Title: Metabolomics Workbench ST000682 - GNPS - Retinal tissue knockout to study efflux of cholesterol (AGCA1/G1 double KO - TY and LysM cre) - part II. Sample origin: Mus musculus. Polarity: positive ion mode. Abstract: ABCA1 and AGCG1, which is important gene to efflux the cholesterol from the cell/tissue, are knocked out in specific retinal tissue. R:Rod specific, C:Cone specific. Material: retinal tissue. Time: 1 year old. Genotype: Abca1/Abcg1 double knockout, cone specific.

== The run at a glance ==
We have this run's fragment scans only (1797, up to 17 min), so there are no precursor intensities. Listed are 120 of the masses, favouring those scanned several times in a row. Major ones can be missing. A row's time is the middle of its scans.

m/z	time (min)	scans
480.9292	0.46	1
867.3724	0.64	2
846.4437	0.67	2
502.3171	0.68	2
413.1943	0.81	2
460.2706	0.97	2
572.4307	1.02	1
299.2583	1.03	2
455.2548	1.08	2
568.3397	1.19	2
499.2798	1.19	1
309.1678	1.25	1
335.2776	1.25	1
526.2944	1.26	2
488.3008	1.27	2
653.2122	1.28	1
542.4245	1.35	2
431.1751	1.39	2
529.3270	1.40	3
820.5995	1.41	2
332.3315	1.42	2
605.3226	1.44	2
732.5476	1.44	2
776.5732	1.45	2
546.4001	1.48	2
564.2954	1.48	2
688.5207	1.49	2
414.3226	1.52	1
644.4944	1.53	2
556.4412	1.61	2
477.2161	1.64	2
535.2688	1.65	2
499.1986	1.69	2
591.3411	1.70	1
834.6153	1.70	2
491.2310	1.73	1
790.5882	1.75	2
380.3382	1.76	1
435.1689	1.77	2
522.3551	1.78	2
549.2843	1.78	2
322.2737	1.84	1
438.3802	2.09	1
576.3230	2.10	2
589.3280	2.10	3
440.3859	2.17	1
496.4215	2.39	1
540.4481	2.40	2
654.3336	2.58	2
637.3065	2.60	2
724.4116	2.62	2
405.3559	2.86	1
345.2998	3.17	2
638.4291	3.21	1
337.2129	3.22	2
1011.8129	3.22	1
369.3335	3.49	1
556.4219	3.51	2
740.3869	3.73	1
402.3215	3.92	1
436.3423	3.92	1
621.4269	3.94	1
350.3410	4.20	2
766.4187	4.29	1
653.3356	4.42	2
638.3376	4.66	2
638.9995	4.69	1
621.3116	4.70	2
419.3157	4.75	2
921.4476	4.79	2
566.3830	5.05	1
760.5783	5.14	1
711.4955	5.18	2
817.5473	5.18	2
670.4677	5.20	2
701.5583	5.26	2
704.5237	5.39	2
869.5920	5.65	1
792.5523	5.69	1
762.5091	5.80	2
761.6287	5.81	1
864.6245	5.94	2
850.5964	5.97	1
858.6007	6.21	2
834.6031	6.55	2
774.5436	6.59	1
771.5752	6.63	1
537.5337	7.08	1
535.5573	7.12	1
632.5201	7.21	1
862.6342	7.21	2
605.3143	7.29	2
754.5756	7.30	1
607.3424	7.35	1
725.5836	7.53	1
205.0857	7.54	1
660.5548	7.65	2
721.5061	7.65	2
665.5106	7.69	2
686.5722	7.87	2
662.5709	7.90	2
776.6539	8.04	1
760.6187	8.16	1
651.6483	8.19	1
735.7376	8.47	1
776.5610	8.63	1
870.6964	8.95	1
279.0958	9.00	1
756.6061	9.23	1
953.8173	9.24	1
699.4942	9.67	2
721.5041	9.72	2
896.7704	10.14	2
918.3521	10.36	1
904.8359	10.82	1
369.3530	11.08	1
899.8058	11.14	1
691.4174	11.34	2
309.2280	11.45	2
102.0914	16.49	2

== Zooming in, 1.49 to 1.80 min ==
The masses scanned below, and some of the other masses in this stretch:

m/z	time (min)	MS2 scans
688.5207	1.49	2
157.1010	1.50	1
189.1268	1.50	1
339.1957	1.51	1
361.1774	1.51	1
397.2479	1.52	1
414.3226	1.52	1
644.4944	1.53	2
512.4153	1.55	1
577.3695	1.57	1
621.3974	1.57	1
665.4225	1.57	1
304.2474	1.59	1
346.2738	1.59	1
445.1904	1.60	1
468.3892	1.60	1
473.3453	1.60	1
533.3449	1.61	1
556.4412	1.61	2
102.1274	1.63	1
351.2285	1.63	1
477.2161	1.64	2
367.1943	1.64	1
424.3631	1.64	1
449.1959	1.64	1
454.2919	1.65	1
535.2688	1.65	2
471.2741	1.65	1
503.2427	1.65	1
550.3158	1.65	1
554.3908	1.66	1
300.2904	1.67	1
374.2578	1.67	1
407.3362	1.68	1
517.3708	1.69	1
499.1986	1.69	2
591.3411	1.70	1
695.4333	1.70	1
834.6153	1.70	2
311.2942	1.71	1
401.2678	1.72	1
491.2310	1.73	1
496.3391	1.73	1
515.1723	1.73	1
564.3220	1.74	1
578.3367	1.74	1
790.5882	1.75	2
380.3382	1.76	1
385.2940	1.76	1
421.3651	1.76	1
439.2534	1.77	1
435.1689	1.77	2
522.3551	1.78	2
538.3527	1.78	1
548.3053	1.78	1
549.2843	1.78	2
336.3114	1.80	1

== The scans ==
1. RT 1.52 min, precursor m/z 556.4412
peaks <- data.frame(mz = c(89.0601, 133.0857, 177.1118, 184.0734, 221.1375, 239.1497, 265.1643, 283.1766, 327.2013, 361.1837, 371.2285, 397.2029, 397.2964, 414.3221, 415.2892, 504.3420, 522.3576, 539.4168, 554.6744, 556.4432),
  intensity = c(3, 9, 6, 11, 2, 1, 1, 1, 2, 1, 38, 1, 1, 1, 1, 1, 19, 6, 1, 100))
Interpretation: [M+NH4]+ of C28H58O9; a weak lead is Octaethylene glycol monododecyl ether, CCCCCCCCCCCCOCCOCCOCCOCCOCCOCCOCCOCCO or something close to it.
Peaks:
89.0601 C4H9O2+
133.0857 C6H13O3+
177.1118 C8H17O4+
221.1375 C10H21O5+
327.2013 C14H31O8+
371.2285 C16H35O9+
539.4168 C28H59O9+
556.4432 precursor

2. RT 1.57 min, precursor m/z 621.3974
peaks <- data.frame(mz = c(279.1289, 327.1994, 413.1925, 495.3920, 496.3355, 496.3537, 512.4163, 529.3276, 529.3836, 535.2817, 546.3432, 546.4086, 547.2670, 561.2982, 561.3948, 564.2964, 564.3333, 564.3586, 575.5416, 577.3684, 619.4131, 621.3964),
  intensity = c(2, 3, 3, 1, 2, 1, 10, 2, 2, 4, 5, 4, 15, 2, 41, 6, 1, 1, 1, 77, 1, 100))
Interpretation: Ion formula probably C33H58NaO9+.
Peaks:
577.3684 C31H54NaO8+
621.3964 precursor

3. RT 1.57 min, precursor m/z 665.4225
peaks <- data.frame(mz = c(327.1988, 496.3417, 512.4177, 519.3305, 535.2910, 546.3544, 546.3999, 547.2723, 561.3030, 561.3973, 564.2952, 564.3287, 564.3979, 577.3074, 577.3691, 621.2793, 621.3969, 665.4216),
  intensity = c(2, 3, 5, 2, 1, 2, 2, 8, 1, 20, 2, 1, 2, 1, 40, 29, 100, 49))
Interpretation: Ion formula probably C32H66KO11+. This ion alone may not settle the call.
Peaks:
561.3973 C30H57O9+
577.3691 C28H58KO9+
621.3969 C30H62KO10+
665.4216 precursor

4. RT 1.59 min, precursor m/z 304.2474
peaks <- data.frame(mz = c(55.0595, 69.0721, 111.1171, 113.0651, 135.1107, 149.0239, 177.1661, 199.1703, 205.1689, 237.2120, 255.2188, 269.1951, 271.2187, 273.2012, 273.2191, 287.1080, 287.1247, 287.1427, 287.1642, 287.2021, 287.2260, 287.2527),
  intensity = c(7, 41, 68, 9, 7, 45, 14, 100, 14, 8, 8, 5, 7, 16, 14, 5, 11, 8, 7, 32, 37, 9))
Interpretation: Ion formula probably C16H34NO4+.

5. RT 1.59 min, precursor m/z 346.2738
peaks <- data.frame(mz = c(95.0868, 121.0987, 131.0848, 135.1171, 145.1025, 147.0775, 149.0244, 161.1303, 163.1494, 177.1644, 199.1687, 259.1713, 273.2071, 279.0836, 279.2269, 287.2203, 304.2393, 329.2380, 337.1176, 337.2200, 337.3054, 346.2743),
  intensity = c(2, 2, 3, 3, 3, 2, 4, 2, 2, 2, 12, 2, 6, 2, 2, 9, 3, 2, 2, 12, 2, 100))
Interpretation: Ion formula probably C22H36NO2+.

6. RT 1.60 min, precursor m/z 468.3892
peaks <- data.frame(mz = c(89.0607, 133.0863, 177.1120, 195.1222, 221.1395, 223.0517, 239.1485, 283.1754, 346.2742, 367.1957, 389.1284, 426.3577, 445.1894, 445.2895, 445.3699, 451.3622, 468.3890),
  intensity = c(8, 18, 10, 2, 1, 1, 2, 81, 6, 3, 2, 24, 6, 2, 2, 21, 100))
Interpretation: C24H54NO7+; most likely C24H50O7 as [M+NH4]+. No structure assigned.
Ranked candidates for C24H50O7 [M+NH4]+:
Hexaethylene glycol monododecyl ether, CCCCCCCCCCCCOCCOCCOCCOCCOCCOCCO: 45%
CCCCCCCCCCC(C)OCCOCCOCCOCCOCCOCCO (in silico): 4%
CCCCCCCC(CCCC)OCCOCCOCCOCCOCCOCCO: 3%
none of these: 48%
Peaks:
283.1754 C12H27O7+
451.3622 C24H51O7+
468.3890 precursor

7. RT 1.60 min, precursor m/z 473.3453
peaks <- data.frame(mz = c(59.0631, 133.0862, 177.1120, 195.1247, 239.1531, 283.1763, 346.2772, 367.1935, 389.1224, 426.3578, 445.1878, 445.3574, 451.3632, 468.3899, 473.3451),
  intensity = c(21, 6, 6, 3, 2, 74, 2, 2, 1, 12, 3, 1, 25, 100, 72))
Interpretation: Elutes with scan 6, and the two masses fit one molecule, C24H50O7, as [M+NH4]+ there and [M+Na]+ here. So this ion is probably C24H50NaO7+.

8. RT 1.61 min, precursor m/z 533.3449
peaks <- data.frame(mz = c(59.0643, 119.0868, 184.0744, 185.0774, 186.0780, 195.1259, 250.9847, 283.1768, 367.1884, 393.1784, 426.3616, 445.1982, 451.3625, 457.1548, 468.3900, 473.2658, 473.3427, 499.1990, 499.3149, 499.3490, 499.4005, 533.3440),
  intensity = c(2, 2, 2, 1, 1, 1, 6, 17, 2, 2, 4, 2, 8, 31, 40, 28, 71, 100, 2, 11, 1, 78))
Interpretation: Ion formula probably C26H54KO8+. This ion alone may not settle the call. Some main peaks are unassigned, so the spectrum may be mixed.

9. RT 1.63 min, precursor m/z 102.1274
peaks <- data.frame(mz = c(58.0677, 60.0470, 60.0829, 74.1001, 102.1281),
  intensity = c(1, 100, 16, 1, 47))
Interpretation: Ion formula probably C6H16N+. Some main peaks are unassigned, so the spectrum may be mixed.

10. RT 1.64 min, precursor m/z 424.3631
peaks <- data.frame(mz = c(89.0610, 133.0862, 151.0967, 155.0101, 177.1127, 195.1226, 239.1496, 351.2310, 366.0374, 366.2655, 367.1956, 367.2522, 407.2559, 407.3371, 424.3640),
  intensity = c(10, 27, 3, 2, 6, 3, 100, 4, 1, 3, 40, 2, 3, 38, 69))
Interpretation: [M+NH4]+ of C22H46O6; probably Laureth-5, CCCCCCCCCCCCOCCOCCOCCOCCOCCO or a near isomer.
Peaks:
239.1496 C10H23O6+
407.3371 C22H47O6+
424.3640 precursor

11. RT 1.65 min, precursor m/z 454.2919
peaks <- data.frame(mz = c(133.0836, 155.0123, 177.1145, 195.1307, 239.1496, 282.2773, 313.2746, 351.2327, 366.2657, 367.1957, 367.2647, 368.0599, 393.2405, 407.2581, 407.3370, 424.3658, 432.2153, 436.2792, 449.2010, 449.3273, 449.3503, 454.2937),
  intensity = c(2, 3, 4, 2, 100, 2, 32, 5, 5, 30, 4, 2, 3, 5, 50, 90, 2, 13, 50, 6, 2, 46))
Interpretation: LPE 16:0, C21H44NO7P, [M+H]+; lysophosphatidylethanolamine by its class-specific fragments.
Peaks:
313.2746 C19H37O3+
366.2657 C21H36NO4+
407.2581 C20H40O6P+
454.2937 precursor

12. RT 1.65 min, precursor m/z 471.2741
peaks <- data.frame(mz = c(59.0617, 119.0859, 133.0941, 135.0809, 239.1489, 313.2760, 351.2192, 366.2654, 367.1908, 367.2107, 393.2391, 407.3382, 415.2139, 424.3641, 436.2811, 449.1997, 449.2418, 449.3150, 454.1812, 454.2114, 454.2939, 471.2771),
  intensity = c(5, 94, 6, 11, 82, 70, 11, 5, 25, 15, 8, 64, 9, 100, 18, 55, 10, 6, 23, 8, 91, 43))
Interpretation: Fragments with one fitting formula: 135.0809 C9H11O+, 119.0859 C9H11+.

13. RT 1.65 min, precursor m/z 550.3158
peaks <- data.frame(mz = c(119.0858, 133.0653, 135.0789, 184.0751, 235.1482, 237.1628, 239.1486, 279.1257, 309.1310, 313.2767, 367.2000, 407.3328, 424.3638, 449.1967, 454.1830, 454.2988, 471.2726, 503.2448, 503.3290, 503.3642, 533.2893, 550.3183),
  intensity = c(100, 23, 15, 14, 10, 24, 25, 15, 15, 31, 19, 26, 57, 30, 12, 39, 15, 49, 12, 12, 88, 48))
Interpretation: Neutral losses: NH3 to 533.2893. Fragments with one fitting formula: 119.0858 C9H11+.

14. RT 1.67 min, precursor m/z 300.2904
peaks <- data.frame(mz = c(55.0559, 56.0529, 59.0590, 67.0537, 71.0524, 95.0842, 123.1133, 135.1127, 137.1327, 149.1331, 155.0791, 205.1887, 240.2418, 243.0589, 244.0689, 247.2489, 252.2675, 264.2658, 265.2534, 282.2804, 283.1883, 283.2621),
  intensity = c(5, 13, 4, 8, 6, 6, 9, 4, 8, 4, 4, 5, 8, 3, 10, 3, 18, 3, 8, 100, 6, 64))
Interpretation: C18H38NO2+; most likely C18H37NO2 as [M+H]+. No structure assigned.
Peaks:
67.0537 C5H7+
137.1327 C10H17+
149.1331 C11H17+
252.2675 C17H34N+
265.2534 C18H33O+
282.2804 C18H36NO+
283.2621 C18H35O2+

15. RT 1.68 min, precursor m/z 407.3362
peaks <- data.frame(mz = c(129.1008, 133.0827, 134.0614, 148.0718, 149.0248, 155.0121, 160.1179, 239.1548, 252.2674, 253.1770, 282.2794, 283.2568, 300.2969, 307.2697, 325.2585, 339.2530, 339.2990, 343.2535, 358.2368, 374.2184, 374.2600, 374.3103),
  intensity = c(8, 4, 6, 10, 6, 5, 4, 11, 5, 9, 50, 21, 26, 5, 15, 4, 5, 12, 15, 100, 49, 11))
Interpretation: Comes out with scan 10, and together they fit one molecule, C22H46O6, as [M+NH4]+ there and [M+H]+ here. The ion is then C22H47O6+.

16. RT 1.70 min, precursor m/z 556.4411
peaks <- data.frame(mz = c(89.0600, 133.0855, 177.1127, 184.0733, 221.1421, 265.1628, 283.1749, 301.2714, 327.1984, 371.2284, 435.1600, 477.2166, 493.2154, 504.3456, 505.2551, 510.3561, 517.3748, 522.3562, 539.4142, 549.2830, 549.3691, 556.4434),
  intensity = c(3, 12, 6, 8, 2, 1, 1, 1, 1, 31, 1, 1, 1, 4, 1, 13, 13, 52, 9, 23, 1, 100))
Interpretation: C28H62NO9+; most likely C28H58O9 as [M+NH4]+. No structure assigned.

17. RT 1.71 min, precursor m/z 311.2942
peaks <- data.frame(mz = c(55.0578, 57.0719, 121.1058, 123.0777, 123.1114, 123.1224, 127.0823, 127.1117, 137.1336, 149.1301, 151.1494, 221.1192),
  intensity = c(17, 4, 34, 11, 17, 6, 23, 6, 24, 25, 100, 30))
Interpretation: Composition C20H39O2+; not identified further.

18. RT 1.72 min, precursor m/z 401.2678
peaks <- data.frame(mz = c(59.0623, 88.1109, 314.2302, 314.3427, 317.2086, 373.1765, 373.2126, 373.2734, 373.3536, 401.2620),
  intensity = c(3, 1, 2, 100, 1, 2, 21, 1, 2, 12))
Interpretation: Ion formula probably C20H42KO5+. This ion alone may not settle the call. Some main peaks are unassigned, so the spectrum may be mixed.

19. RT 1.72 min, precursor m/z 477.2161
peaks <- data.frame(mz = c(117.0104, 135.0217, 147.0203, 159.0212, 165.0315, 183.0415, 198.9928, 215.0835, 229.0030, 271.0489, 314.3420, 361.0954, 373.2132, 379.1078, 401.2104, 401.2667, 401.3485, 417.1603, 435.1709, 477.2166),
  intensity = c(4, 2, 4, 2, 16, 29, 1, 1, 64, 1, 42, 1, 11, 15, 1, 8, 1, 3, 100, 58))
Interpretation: Ion formula probably C22H39O7P2+.
Peaks:
147.0203 C5H8O3P+
165.0315 C5H10O4P+
229.0030 C5H11O6P2+
379.1078 C15H25O7P2+
435.1709 C19H33O7P2+
477.2166 precursor

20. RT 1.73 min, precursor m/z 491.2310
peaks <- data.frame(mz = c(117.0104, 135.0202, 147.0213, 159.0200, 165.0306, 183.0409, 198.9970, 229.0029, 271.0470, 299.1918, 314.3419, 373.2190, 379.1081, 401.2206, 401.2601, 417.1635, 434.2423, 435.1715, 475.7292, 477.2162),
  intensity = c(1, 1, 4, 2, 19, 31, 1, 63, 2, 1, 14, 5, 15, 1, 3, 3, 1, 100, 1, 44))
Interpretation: Ion formula probably C23H41O7P2+.
Peaks:
147.0213 C5H8O3P+
165.0306 C5H10O4P+
229.0029 C5H11O6P2+
379.1081 C15H25O7P2+
435.1715 C19H33O7P2+
477.2162 C22H39O7P2+

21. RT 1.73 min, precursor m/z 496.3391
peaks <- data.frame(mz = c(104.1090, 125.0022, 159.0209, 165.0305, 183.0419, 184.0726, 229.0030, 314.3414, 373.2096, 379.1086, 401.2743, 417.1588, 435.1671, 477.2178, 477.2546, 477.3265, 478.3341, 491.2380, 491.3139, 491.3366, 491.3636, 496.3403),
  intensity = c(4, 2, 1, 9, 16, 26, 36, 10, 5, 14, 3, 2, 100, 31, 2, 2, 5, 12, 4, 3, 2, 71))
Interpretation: Composition C24H51NO7P+; not identified further. A better scan would help confirm this.

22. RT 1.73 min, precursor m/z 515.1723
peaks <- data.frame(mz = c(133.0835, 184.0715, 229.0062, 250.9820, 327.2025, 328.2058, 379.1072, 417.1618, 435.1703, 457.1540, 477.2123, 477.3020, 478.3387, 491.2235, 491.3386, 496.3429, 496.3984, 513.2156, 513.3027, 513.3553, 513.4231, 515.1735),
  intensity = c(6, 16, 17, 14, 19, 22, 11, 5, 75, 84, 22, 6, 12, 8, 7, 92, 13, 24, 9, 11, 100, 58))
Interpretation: Ion formula probably C22H38KO7P2+. This ion alone may not settle the call. Some main peaks are unassigned, so the spectrum may be mixed.

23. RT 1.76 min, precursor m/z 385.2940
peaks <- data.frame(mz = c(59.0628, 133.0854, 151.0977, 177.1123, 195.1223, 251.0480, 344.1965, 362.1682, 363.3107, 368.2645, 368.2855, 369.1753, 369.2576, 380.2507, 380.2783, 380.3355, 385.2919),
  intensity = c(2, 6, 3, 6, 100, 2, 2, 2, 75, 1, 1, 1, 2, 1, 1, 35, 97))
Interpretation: [M+Na]+ of C20H42O5; probably 3,6,9,12-Tetraoxatetracosan-1-ol, CCCCCCCCCCCCOCCOCCOCCOCCO or a near isomer.

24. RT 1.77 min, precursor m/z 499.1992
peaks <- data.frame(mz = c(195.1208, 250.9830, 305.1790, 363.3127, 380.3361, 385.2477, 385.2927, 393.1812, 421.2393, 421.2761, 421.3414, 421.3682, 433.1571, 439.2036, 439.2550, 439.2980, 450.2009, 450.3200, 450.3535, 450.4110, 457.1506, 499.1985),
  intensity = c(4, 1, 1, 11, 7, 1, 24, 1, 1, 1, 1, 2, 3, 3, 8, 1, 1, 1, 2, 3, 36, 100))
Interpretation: Ion formula probably C22H38NaO7P2+. This ion alone may not settle the call.

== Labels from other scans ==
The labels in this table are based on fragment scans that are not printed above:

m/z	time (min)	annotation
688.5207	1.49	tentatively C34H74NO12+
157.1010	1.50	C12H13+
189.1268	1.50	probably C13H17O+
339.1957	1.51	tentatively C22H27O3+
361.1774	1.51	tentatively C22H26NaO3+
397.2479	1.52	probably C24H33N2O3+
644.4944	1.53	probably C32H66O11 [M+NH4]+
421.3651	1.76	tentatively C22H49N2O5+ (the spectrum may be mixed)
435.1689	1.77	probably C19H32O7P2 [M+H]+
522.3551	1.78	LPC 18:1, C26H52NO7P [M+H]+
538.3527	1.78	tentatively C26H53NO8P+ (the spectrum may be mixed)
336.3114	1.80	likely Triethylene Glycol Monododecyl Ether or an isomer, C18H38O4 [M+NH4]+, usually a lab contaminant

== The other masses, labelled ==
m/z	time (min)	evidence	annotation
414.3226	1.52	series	likely a PEG-type polymer or detergent, in a series with steps of C2H4O
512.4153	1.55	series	likely a PEG-type polymer or detergent, in a series with steps of C2H4O
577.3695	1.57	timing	probably [M+K]+ of the molecule that gives 556.4412 (tentatively Octaethylene glycol monododecyl ether or an isomer), usually a lab contaminant
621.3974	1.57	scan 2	tentatively C33H58NaO9+
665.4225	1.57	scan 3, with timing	probably [M+K]+ of the molecule that gives 644.4944 (C32H66O11)
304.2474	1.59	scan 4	tentatively C16H34NO4+
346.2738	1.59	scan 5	tentatively C22H36NO2+
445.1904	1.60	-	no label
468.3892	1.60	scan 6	probably C24H50O7 [M+NH4]+, in a PEG-type series, so probably a contaminant
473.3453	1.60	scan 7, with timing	probably [M+Na]+ of the molecule that gives 468.3892 (C24H50O7), in a PEG-type series, so probably a contaminant
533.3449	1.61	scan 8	tentatively C26H54KO8+ (the spectrum may be mixed)
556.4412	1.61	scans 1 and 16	tentatively Octaethylene glycol monododecyl ether or an isomer, C28H58O9 [M+NH4]+, usually a lab contaminant
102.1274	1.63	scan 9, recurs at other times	tentatively C6H16N+ (the spectrum may be mixed) (perhaps background, or a peak's tail)
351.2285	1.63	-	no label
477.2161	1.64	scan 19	tentatively C22H39O7P2+
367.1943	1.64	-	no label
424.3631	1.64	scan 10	likely Laureth-5 or an isomer, C22H46O6 [M+NH4]+, usually a lab contaminant
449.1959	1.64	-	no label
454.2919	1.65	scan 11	LPE 16:0, C21H44NO7P [M+H]+
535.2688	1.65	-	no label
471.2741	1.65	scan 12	no label
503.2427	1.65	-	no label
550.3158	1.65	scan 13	no label
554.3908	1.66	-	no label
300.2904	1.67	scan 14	probably C18H37NO2 [M+H]+
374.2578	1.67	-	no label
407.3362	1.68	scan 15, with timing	probably [M+H]+ of the molecule that gives 424.3631 (likely Laureth-5 or an isomer), usually a lab contaminant
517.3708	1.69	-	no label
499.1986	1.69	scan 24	tentatively C22H38NaO7P2+
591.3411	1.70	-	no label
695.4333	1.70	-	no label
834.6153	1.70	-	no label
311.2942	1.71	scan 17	probably C20H39O2+
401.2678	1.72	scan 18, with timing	probably [M+K]+ of the molecule that gives 385.2940 (likely 3,6,9,12-Tetraoxatetracosan-1-ol or an isomer), usually a lab contaminant
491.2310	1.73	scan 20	tentatively C23H41O7P2+
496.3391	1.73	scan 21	probably C24H51NO7P+
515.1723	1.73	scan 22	tentatively C22H38KO7P2+ (the spectrum may be mixed)
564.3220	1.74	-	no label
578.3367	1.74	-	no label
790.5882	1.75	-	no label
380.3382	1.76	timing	probably [M+NH4]+ of the molecule that gives 385.2940 (likely 3,6,9,12-Tetraoxatetracosan-1-ol or an isomer), usually a lab contaminant
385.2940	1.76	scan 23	likely 3,6,9,12-Tetraoxatetracosan-1-ol or an isomer, C20H42O5 [M+Na]+, usually a lab contaminant
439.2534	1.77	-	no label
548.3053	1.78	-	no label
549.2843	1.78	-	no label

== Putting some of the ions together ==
- At 1.53 min, 2 masses probably come from one molecule, C32H66O11: 644.4944 [M+NH4]+ and 665.4225 [M+K]+.
- At 1.60 min, 2 masses probably come from one molecule, C24H50O7, in a PEG-type series, so probably a contaminant: 468.3892 [M+NH4]+ and 473.3453 [M+Na]+.
- At 1.61 min, 2 masses probably come from one molecule, tentatively Octaethylene glycol monododecyl ether or an isomer (C28H58O9), usually a lab contaminant: 556.4412 [M+NH4]+ and 577.3695 [M+K]+.
- At 1.64 min, 2 masses probably come from one molecule, likely Laureth-5 or an isomer (C22H46O6), usually a lab contaminant: 424.3631 [M+NH4]+ and 407.3362 [M+H]+.
- At 1.76 min, 3 masses probably come from one molecule, likely 3,6,9,12-Tetraoxatetracosan-1-ol or an isomer (C20H42O5), usually a lab contaminant: 385.2940 [M+Na]+, 380.3382 [M+NH4]+ and 401.2678 [M+K]+.